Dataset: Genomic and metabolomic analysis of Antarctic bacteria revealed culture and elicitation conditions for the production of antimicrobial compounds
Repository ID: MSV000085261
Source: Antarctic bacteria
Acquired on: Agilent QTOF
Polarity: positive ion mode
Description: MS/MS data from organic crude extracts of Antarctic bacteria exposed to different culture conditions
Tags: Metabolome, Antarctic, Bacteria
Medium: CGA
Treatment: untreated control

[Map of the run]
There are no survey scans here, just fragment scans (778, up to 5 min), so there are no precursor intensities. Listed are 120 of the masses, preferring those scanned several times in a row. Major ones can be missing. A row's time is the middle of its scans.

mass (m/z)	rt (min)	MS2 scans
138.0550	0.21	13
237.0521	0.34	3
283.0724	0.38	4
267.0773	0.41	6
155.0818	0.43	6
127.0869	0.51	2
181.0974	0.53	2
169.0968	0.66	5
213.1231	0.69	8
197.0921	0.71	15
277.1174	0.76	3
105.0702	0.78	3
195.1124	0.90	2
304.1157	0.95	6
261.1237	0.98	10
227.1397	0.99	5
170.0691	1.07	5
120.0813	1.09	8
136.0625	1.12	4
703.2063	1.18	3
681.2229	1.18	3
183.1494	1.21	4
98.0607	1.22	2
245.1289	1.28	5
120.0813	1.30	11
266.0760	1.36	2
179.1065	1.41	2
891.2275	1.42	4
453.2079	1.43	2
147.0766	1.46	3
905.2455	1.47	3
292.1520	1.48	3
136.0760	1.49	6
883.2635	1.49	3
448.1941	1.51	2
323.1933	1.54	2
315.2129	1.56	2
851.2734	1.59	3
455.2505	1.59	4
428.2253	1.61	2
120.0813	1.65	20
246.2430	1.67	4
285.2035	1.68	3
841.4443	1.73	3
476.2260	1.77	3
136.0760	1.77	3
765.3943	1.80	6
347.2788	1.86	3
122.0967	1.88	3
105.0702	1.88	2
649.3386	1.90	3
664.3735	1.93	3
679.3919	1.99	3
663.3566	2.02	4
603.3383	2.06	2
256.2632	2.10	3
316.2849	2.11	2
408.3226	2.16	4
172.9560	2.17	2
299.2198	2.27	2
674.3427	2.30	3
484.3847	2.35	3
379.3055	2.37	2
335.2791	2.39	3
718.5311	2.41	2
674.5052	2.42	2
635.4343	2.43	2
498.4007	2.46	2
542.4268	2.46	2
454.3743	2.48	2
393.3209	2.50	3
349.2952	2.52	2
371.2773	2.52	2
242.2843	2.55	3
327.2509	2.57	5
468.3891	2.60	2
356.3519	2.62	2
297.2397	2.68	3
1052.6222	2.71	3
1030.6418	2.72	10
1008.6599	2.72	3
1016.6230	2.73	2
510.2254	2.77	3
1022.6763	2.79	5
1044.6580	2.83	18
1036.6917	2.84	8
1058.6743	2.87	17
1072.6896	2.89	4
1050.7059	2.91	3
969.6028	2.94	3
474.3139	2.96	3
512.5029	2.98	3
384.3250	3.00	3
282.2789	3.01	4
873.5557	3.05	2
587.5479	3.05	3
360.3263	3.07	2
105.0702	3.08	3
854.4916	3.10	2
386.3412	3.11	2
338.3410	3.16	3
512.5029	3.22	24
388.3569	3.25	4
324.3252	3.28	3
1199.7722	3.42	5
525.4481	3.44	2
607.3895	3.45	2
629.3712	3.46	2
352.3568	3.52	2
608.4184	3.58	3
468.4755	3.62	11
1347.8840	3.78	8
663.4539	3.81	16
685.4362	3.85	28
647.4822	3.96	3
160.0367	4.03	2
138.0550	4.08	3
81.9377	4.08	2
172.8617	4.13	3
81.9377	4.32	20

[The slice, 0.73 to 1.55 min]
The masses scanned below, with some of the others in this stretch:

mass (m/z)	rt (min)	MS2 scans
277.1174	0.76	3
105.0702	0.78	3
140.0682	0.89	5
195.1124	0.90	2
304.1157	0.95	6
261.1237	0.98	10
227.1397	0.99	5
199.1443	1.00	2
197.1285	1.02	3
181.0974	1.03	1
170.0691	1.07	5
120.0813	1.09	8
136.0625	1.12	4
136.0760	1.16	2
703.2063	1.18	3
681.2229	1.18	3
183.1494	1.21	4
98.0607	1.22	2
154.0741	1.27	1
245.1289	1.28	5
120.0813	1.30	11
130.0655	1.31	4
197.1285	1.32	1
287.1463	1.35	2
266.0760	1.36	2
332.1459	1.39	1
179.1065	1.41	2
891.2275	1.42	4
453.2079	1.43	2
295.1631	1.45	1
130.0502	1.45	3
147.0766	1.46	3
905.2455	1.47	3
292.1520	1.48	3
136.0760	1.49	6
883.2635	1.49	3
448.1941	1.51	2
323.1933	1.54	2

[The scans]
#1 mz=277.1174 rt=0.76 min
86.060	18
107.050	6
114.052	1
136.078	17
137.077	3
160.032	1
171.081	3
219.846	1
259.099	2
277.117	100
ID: Tentatively cyclo(3-Hydroxy-Pro-Tyr), O=C1NC(Cc2ccc(O)cc2)C(=O)N2CC(O)CC12 or a related isomer (C14H16N2O4, [M+H]+). Estimated probability 0.50. Likely class: Carboxylic acids and derivatives. This scan alone may not settle the call.
Peak formulas, by exact mass:
  m/z 277.117 C14H17N2O4+ (precursor)
  m/z 171.081 C12H11O+
  m/z 107.050 C7H7O+
  m/z 86.060 C4H8NO+

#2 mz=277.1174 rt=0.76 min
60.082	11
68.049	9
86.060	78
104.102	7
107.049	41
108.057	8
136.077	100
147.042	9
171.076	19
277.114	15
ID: Composition C14H17N2O4+; not identified further. Estimated probability 0.98. Likely class: Carboxylic acids and derivatives.
Peak formulas, by exact mass:
  m/z 277.114 C14H17N2O4+ (precursor)
  m/z 171.076 C7H11N2O3+
  m/z 147.042 C9H7O2+
  m/z 107.049 C7H7O+
  m/z 86.060 C4H8NO+
  m/z 68.049 C4H6N+
  m/z 60.082 C3H10N+

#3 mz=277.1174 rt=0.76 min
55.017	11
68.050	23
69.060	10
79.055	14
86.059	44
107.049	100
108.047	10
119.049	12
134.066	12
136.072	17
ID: Tentatively cyclo(3-Hydroxy-Pro-Tyr), O=C1NC(Cc2ccc(O)cc2)C(=O)N2CC(O)CC12 or a related isomer (C14H16N2O4, [M+H]+). Estimated probability 0.70.
Peak formulas, by exact mass:
  m/z 119.049 C8H7O+
  m/z 107.049 C7H7O+
  m/z 86.059 C4H8NO+
  m/z 79.055 C6H7+
  m/z 68.050 C4H6N+
  m/z 55.017 C3H3O+

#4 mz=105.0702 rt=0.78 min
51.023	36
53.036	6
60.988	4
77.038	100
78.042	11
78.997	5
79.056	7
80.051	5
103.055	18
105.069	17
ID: Composition C8H9+; not identified further. This scan alone may not settle the call. Estimated probability 0.98.
Peak formulas, by exact mass:
  m/z 105.069 C8H9+ (precursor)
  m/z 77.038 C6H5+
  m/z 51.023 C4H3+

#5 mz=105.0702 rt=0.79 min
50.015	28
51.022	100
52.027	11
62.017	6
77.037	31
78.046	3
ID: Composition C8H9+; not identified further. Estimated probability 1.00.
Peak formulas, by exact mass:
  m/z 77.037 C6H5+
  m/z 51.022 C4H3+

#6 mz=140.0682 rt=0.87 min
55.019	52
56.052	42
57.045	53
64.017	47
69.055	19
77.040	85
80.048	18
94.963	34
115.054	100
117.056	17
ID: Tentative composition C5H11NNaO2+. This scan alone may not settle the call. Some main peaks are unassigned, so the spectrum may be mixed.

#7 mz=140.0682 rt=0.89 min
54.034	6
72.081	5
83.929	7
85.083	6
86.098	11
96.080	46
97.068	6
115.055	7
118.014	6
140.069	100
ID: Tentative composition C5H11NNaO2+. This scan alone may not settle the call.

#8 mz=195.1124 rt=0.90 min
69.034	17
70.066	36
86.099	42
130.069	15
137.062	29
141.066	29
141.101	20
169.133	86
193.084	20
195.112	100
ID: Tentative composition C10H15N2O2+. This scan alone may not settle the call. Some main peaks are unassigned, so the spectrum may be mixed.

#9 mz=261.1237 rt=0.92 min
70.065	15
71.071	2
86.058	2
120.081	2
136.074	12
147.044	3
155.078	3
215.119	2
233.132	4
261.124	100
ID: Tentative: cyclo(tyrosyl-prolyl) (C14H16N2O3, [M+H]+), O=C1C(Cc2ccc(O)cc2)N=C(O)C2CCCN12, or a close isomer. (Organic acids and derivatives > Carboxylic acids and derivatives).
Peak formulas, by exact mass:
  m/z 261.124 C14H17N2O3+ (precursor)
  m/z 147.044 C9H7O2+
  m/z 136.074 C8H10NO+
  m/z 70.065 C4H8N+

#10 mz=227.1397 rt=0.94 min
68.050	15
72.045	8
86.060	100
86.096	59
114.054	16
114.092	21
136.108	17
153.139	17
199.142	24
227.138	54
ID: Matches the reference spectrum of cyclo(L-Leu-L-4-Hyp). Formula C11H18N2O3, ion [M+H]+, structure CC(C)CC1NC(=O)C2CC(O)CN2C1=O. Regioisomers cannot be ruled out by MS2.
Peak formulas, by exact mass:
  m/z 227.138 C11H19N2O3+ (precursor)
  m/z 199.142 C10H19N2O2+
  m/z 153.139 C9H17N2+
  m/z 114.092 C6H12NO+
  m/z 114.054 C5H8NO2+
  m/z 86.096 C5H12N+
  m/z 86.060 C4H8NO+
  m/z 72.045 C3H6NO+
  m/z 68.050 C4H6N+

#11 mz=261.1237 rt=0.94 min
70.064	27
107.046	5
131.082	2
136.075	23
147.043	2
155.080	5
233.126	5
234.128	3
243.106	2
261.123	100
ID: [M+H]+ of C14H16N2O3. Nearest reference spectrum cyclo(tyrosyl-prolyl), C12CCCN1C(=O)C(Cc1ccc(O)cc1)N=C2O; the fit is partial, so an isomer is as likely.
Peak formulas, by exact mass:
  m/z 261.123 C14H17N2O3+ (precursor)
  m/z 233.126 C13H17N2O2+
  m/z 155.080 C7H11N2O2+
  m/z 147.043 C9H7O2+
  m/z 136.075 C8H10NO+
  m/z 107.046 C2H7N2O3+
  m/z 70.064 C4H8N+

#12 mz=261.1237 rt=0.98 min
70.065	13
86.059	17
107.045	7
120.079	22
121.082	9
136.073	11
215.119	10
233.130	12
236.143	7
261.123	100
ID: Ion C14H17N2O3+, likely [M+H]+ of C14H16N2O3; structure open. Estimated probability 0.94. Likely class: Carboxylic acids and derivatives.
Peak formulas, by exact mass:
  m/z 261.123 C14H17N2O3+ (precursor)
  m/z 233.130 C13H17N2O2+
  m/z 215.119 C13H15N2O+
  m/z 120.079 C8H10N+
  m/z 107.045 C2H7N2O3+
  m/z 86.059 C4H8NO+
  m/z 70.065 C4H8N+
Chance of each structure for C14H16N2O3 [M+H]+:
  cyclo(-L-Phe-D-6-Hyp), O=C1C(Cc2ccccc2)N=C(O)C2(O)CCCN12: 0.18
  cyclo(Phe-4-Hyp), O=C1C(Cc2ccccc2)N=C(O)C2CC(O)CN12: 0.13
  cyclo(tyrosyl-prolyl), O=C1NC(Cc2ccc(O)cc2)C(=O)N2CCCC12: 0.13
  O=C1NC(Cc2ccccc2)C(=O)N2CCC(O)C12: 0.05
  3S-hydroxylcyclo(S-Pro-S-Phe), O=C1NC(Cc2ccccc2)C(=O)N2C(O)CCC12: 0.04
  something else: 0.47

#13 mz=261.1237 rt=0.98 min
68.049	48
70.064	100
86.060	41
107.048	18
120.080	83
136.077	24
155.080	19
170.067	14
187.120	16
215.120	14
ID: Ion C14H17N2O3+, likely [M+H]+ of C14H16N2O3; structure open. Estimated probability 0.95. Likely class: Carboxylic acids and derivatives.
Peak formulas, by exact mass:
  m/z 155.080 C7H11N2O2+
  m/z 136.077 C8H10NO+
  m/z 120.080 C8H10N+
  m/z 107.048 C7H7O+
  m/z 86.060 C4H8NO+
  m/z 70.064 C4H8N+
  m/z 68.049 C4H6N+
Chance of each structure for C14H16N2O3 [M+H]+:
  cyclo(-L-Phe-D-6-Hyp), O=C1C(Cc2ccccc2)N=C(O)C2(O)CCCN12: 0.18
  cyclo(Phe-4-Hyp), O=C1C(Cc2ccccc2)N=C(O)C2CC(O)CN12: 0.13
  cyclo(tyrosyl-prolyl), O=C1NC(Cc2ccc(O)cc2)C(=O)N2CCCC12: 0.13
  O=C1NC(Cc2ccccc2)C(=O)N2CCC(O)C12: 0.05
  3S-hydroxylcyclo(S-Pro-S-Phe), O=C1NC(Cc2ccccc2)C(=O)N2C(O)CCC12: 0.04
  something else: 0.47

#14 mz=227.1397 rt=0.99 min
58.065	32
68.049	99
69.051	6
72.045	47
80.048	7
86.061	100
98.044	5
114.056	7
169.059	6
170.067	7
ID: Tentative: cyclo(L-Leu-L-4-Hyp) (C11H18N2O3, [M+H]+), CC(C)CC1NC(=O)C2CC(O)CN2C1=O, or a close isomer. (Organic acids and derivatives / Carboxylic acids and derivatives).
Peak formulas, by exact mass:
  m/z 169.059 C7H9N2O3+
  m/z 114.056 C5H8NO2+
  m/z 86.061 C4H8NO+
  m/z 80.048 C5H6N+
  m/z 72.045 C3H6NO+
  m/z 68.049 C4H6N+
  m/z 58.065 C3H8N+

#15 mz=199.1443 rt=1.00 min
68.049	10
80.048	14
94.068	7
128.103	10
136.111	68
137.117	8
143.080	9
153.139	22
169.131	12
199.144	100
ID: Composition C10H19N2O2+; not identified further. May be an in-source fragment. Estimated probability 1.00.
Peak formulas, by exact mass:
  m/z 199.144 C10H19N2O2+ (precursor)
  m/z 169.131 C9H17N2O+
  m/z 153.139 C9H17N2+
  m/z 143.080 C6H11N2O2+
  m/z 136.111 C9H14N+
  m/z 80.048 C5H6N+
  m/z 68.049 C4H6N+

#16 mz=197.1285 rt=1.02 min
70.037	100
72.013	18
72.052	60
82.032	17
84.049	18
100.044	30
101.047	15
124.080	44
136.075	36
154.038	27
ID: Composition C10H17N2O2+; not identified further. This scan alone may not settle the call. Some main peaks are unassigned, so the spectrum may be mixed.

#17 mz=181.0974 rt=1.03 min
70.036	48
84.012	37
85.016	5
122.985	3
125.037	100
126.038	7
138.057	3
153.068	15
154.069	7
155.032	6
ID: Tentative composition C9H13N2O2+.

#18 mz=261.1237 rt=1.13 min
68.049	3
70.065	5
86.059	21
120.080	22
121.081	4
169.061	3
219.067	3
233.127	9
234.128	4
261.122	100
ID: Ion C14H17N2O3+, likely [M+H]+ of C14H16N2O3; structure open. Estimated probability 0.90.
Peak formulas, by exact mass:
  m/z 261.122 C14H17N2O3+ (precursor)
  m/z 233.127 C13H17N2O2+
  m/z 169.061 C7H9N2O3+
  m/z 120.080 C8H10N+
  m/z 86.059 C4H8NO+
  m/z 70.065 C4H8N+
  m/z 68.049 C4H6N+
Chance of each structure for C14H16N2O3 [M+H]+:
  cyclo(Phe-4-Hyp), O=C1C(Cc2ccccc2)N=C(O)C2CC(O)CN12: 0.25
  cyclo(-L-Phe-D-6-Hyp), O=C1C(Cc2ccccc2)N=C(O)C2(O)CCCN12: 0.24
  something else: 0.51

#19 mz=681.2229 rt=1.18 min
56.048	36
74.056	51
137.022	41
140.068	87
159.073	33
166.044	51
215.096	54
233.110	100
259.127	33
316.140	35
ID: Small ions: 56.048 C3H6N+. No confident formula. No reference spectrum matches.

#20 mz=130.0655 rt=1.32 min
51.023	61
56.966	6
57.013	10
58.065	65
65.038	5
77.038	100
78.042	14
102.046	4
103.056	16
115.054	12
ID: Composition C9H8N+; not identified further. Estimated probability 1.00.
Peak formulas, by exact mass:
  m/z 77.038 C6H5+
  m/z 65.038 C5H5+
  m/z 51.023 C4H3+

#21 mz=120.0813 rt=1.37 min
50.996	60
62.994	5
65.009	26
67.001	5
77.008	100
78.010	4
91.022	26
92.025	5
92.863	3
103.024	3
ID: Tentative composition C8H10N+. This scan alone may not settle the call. Some main peaks are unassigned, so the spectrum may be mixed.

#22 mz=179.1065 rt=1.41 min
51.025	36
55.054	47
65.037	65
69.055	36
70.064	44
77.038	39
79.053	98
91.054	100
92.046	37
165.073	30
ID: Small ions: 77.038 C6H5+, 70.064 C4H8N+, 55.054 C4H7+. Possible markers: 70.064 (proline immonium). No confident formula. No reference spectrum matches.

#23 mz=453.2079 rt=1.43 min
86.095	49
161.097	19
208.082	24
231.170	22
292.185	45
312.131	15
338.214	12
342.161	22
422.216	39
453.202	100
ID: Small ions: 86.095 C5H12N+. Possible markers: 86.095 (leucine or isoleucine immonium). No confident formula. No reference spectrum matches.

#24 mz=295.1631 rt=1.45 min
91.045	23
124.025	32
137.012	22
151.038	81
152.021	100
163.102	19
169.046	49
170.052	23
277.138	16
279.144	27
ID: Composition C13H24N2NaO4+; not identified further. This scan alone may not settle the call.

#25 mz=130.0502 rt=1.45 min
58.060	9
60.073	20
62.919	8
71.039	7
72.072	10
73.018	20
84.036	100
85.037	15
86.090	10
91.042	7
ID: Composition C5H8NO3+; not identified further. This scan alone may not settle the call. Some main peaks are unassigned, so the spectrum may be mixed.

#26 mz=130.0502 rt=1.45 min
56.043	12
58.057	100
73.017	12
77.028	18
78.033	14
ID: Tentative composition C5H8NO3+. This scan alone may not settle the call. Some main peaks are unassigned, so the spectrum may be mixed.

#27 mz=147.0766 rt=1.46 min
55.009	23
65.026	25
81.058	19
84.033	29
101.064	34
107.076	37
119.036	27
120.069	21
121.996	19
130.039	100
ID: Composition C5H11N2O3+; not identified further. This scan alone may not settle the call. Some main peaks are unassigned, so the spectrum may be mixed.

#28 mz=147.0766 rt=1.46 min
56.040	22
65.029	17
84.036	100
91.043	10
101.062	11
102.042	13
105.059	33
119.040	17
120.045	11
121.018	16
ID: Composition C5H11N2O3+; not identified further. This scan alone may not settle the call. Some main peaks are unassigned, so the spectrum may be mixed.

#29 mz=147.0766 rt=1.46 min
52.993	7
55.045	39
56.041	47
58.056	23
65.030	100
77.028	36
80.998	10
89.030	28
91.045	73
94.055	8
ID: Composition C5H11N2O3+; not identified further. This scan alone may not settle the call. Some main peaks are unassigned, so the spectrum may be mixed.

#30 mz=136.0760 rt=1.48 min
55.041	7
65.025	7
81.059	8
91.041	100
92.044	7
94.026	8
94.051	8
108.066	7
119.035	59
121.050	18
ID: Composition C8H10NO+; not identified further. This scan alone may not settle the call. Estimated probability 0.93.

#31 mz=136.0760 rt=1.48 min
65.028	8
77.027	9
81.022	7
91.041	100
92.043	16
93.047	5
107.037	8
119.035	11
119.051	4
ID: Composition C8H10NO+; not identified further. Estimated probability 0.95.

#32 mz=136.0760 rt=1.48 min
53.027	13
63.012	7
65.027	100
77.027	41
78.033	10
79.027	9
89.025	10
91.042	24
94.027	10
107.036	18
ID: Composition C8H10NO+; not identified further. Estimated probability 0.94.
Peak formulas, by exact mass:
  m/z 94.027 C5H4NO+

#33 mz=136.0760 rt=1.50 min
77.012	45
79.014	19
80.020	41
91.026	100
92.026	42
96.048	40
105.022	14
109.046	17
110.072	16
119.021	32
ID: Composition C8H10NO+; not identified further. This scan alone may not settle the call. Some main peaks are unassigned, so the spectrum may be mixed.

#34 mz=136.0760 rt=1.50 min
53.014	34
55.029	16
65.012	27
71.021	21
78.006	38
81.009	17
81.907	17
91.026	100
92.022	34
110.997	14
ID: Composition C8H10NO+; not identified further. This scan alone may not settle the call. Some main peaks are unassigned, so the spectrum may be mixed.

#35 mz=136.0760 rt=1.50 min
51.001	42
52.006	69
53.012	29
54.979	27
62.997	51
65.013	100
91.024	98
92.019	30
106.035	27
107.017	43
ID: Tentative composition C8H10NO+. This scan alone may not settle the call. Some main peaks are unassigned, so the spectrum may be mixed.

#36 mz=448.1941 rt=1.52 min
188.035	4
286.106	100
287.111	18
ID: Ranked ion formulas (unconfirmed): C23H30NO8+ 0.50; C21H31NNaO8+ 0.10. If C23H30NO8+: fragments: 286.106 C16H16NO4+, 188.035 C10H6NO3+. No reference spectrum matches.

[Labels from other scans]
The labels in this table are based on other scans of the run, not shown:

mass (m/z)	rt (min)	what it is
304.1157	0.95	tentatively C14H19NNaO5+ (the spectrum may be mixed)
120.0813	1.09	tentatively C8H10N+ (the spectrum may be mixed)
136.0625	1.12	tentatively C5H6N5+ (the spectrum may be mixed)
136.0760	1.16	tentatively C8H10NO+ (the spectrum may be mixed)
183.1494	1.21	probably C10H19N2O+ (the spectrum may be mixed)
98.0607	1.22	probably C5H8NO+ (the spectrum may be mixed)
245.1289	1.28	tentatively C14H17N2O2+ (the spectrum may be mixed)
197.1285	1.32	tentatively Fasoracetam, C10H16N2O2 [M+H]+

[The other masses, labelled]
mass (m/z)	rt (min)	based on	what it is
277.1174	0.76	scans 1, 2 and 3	tentatively cyclo(3-Hydroxy-Pro-Tyr) or an isomer, C14H16N2O4 [M+H]+
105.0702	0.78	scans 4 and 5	probably C8H9+
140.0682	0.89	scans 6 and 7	tentatively C5H11NNaO2+ (the spectrum may be mixed)
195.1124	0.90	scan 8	tentatively C10H15N2O2+ (the spectrum may be mixed)
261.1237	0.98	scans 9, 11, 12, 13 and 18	tentatively cyclo(tyrosyl-prolyl) or an isomer, C14H16N2O3 [M+H]+
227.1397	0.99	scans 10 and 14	putatively cyclo(L-Leu-L-4-Hyp) or an isomer, C11H18N2O3 [M+H]+
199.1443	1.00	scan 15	C10H19N2O2+
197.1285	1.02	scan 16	probably C10H17N2O2+ (the spectrum may be mixed)
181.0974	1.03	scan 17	tentatively C9H13N2O2+
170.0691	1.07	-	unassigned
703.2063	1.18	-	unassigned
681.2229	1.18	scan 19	unassigned
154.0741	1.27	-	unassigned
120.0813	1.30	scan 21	tentatively C8H10N+ (the spectrum may be mixed)
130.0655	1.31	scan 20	C9H8N+
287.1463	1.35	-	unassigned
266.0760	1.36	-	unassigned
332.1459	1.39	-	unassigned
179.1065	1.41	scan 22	unassigned
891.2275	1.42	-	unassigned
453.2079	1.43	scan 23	unassigned
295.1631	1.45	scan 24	probably C13H24N2NaO4+
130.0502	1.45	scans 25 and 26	probably C5H8NO3+ (the spectrum may be mixed)
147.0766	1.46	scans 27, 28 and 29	probably C5H11N2O3+ (the spectrum may be mixed)
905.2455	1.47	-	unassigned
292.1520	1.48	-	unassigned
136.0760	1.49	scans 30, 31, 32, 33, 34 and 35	probably C8H10NO+
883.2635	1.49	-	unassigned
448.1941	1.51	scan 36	unassigned
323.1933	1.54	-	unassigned